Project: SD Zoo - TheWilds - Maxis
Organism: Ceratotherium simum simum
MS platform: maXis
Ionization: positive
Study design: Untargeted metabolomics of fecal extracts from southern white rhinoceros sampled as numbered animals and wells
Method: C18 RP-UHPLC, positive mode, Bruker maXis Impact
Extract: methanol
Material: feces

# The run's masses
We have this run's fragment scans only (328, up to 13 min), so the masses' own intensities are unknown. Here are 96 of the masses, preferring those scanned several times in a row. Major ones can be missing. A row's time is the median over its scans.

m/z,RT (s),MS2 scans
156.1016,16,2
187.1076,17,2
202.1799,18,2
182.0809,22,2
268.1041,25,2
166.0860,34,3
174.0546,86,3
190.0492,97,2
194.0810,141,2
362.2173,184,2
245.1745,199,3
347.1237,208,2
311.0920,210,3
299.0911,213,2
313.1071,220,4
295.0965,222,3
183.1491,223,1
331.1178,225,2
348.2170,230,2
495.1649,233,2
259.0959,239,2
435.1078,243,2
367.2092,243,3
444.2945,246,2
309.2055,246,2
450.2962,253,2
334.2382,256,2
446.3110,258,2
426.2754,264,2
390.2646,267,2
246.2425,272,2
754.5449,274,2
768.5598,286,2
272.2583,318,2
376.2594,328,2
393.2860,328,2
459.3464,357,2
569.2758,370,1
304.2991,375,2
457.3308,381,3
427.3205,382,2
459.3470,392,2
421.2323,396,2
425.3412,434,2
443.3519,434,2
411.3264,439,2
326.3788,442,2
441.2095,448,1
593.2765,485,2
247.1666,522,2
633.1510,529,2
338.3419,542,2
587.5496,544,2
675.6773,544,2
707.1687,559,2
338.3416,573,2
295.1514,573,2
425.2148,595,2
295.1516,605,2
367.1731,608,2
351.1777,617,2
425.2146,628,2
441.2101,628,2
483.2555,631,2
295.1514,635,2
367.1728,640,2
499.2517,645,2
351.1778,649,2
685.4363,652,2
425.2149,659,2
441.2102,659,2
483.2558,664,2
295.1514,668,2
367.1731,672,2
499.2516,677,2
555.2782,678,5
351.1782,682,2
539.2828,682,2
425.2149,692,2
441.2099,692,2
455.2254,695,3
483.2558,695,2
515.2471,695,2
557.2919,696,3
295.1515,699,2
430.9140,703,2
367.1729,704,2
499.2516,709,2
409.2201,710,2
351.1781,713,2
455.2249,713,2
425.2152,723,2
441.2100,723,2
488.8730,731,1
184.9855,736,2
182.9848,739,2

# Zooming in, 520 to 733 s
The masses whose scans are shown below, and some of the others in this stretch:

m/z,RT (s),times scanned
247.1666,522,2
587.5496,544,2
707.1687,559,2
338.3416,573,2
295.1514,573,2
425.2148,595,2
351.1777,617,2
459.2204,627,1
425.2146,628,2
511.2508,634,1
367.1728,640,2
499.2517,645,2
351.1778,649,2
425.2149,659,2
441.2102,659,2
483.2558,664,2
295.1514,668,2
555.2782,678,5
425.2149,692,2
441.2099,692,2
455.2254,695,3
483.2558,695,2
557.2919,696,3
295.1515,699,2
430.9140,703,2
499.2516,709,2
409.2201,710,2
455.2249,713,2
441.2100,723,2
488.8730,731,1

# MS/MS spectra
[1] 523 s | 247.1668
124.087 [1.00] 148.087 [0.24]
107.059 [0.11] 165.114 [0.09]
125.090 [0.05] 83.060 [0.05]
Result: Best ion formula, uncertain: C12H19N6+.

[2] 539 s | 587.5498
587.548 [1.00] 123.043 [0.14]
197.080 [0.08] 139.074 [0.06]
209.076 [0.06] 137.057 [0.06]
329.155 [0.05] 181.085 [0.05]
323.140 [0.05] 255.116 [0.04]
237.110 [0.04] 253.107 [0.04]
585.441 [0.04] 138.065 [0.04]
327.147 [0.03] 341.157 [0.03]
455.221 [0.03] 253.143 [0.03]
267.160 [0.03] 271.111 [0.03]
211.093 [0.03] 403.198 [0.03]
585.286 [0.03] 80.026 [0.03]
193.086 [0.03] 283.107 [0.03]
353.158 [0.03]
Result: Best ion formula, uncertain: C36H72N2NaO2+. Another ion of the same compound would help confirm this.

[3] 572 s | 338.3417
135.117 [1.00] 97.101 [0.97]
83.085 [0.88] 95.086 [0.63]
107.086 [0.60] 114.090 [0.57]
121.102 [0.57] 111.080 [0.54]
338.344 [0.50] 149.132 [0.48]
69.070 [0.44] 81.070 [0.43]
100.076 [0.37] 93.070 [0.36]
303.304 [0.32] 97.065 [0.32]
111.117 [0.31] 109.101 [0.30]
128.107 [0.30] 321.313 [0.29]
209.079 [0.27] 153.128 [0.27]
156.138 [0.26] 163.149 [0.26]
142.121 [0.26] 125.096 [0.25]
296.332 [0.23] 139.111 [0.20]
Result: Neutral losses: H2O + NH3 to 303.304. By mass alone: 111.080 C7H11O+, 107.086 C8H11+, 97.101 C7H13+, 95.086 C7H11+, 83.085 C6H11+. Formula: undetermined. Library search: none.

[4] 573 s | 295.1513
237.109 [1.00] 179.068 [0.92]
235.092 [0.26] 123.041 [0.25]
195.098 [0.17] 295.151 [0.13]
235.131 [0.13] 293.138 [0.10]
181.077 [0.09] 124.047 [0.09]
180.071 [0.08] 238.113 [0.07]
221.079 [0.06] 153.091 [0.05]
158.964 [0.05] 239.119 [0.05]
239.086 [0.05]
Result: Fragments: 221.079 C10H14NaO4+, 195.098 C9H16NaO3+, 179.068 C8H12NaO3+. Best ion formula, uncertain: C14H24NaO5+.
Structure candidates for C14H24O5 [M+Na]+, most likely first: 1,2-bis[(4S)-2,2-dimethyl-1,3-dioxolan-4-yl]but-3-en-2-ol, C=CC(O)(CC1COC(C)(C)O1)C1COC(C)(C)O1 0.16; something else 0.84

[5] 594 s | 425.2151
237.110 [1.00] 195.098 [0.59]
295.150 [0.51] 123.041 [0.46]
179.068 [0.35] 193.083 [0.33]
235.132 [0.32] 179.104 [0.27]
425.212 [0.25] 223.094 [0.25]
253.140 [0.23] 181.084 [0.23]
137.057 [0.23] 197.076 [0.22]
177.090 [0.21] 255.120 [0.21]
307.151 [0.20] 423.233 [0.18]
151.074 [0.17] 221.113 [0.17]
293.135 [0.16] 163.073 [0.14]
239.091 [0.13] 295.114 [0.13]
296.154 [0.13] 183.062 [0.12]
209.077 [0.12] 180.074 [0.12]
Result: Assigned ions: 295.150 C14H24NaO5+, 195.098 C9H16NaO3+. C20H34NaO8+; most likely C20H34O8 as [M+Na]+. No structure assigned.

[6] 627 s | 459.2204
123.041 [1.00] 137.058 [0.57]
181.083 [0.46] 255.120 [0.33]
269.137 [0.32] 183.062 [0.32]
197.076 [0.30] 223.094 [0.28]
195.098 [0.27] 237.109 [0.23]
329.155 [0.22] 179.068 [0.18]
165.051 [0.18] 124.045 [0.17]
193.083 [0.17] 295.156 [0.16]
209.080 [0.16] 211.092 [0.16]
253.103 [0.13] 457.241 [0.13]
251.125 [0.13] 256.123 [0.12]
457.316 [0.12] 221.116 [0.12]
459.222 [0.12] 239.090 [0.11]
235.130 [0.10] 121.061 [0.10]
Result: Best ion formula, uncertain: C20H36NaO10+. Another ion of the same compound would help confirm this.

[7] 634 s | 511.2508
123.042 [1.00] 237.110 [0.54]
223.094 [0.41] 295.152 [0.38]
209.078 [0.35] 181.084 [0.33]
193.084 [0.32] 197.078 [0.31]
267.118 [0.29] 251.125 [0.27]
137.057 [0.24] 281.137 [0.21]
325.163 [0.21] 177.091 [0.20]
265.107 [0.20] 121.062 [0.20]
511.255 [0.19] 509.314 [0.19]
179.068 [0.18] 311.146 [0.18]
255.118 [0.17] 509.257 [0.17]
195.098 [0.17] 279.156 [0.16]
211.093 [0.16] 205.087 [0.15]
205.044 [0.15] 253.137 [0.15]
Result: Best ion formula, uncertain: C22H35N6O8+. This spectrum alone may not be enough to confirm it.
Structure candidates for C22H34N6O8 [M+H]+, most likely first: CC(NC(=O)C1CCCN1C(=O)CNC(=O)C1CC(O)CN1C(=O)C1CCCN1C(=O)CN)C(=O)O 0.52; something else 0.48

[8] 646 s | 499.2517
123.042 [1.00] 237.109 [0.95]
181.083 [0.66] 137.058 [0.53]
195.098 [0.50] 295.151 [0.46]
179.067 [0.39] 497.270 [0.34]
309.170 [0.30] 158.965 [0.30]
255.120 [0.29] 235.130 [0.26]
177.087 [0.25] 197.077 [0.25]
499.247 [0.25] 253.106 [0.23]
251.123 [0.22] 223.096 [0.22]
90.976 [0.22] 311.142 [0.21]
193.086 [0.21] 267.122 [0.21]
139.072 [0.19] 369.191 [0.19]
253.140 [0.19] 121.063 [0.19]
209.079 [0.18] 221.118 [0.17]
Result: Best ion formula, uncertain: C23H40NaO10+. A better scan would help confirm this.

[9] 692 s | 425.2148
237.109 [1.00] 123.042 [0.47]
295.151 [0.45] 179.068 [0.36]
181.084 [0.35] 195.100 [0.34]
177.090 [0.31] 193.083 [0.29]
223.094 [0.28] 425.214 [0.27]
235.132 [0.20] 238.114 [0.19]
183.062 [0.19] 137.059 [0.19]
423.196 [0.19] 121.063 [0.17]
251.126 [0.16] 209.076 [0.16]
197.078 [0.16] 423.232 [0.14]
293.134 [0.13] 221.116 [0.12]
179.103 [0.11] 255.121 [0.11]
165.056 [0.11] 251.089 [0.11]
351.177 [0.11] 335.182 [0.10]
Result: Peaks explained: 295.151 C14H24NaO5+, 195.100 C9H16NaO3+, 179.068 C8H12NaO3+, 177.090 C11H13O2+. C20H34NaO8+; most likely C20H34O8 as [M+Na]+. No structure assigned.

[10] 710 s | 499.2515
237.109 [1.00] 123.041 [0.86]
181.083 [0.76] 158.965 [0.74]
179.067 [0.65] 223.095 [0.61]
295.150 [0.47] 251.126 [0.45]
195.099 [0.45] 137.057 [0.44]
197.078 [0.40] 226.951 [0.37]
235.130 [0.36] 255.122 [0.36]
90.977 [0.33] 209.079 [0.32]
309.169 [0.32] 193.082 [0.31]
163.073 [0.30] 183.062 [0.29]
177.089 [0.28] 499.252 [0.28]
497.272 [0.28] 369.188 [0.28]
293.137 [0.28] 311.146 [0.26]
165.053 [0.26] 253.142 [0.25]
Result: Best ion formula, uncertain: C23H40NaO10+. A better scan would help confirm this.

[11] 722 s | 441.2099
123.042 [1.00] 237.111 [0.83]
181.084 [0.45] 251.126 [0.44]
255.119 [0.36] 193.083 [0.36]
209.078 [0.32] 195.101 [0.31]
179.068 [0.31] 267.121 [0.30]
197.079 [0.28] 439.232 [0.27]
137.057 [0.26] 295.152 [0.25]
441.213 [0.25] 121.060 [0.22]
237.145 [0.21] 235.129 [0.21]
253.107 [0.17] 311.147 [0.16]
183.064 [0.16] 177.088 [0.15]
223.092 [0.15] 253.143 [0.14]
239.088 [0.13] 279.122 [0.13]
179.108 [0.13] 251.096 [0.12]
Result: Neutral losses: C6H10O4 to 295.152. C20H34NaO9+; most likely C20H34O9 as [M+Na]+. No structure assigned. A better scan would help confirm this.

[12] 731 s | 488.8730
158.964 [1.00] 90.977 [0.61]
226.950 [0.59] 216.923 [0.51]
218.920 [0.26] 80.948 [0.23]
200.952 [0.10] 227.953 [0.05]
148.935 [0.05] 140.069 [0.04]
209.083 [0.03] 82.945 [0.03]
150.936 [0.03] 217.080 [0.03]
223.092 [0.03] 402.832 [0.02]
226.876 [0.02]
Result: Likely inorganic or metal-containing ion.

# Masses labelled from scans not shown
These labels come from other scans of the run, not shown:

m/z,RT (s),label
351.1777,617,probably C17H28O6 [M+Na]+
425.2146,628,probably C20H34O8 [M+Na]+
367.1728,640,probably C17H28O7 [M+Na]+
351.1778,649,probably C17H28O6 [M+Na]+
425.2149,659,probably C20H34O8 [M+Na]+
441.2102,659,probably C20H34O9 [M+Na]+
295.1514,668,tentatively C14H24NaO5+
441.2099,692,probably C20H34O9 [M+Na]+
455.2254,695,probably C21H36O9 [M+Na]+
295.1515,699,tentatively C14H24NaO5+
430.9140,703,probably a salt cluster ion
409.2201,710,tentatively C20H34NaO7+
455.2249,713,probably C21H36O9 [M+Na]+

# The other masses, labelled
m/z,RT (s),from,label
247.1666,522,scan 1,tentatively C12H19N6+
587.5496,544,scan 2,tentatively C36H72N2NaO2+
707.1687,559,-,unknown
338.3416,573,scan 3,unknown
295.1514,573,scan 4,tentatively C14H24NaO5+
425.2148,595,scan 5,probably C20H34O8 [M+Na]+
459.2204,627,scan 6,tentatively C20H36NaO10+
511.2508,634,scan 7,tentatively C22H35N6O8+
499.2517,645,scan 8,tentatively C23H40NaO10+
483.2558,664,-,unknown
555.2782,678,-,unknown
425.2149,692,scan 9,probably C20H34O8 [M+Na]+
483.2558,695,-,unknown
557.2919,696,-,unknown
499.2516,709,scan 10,tentatively C23H40NaO10+
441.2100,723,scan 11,probably C20H34O9 [M+Na]+
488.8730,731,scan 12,probably an inorganic or metal-containing ion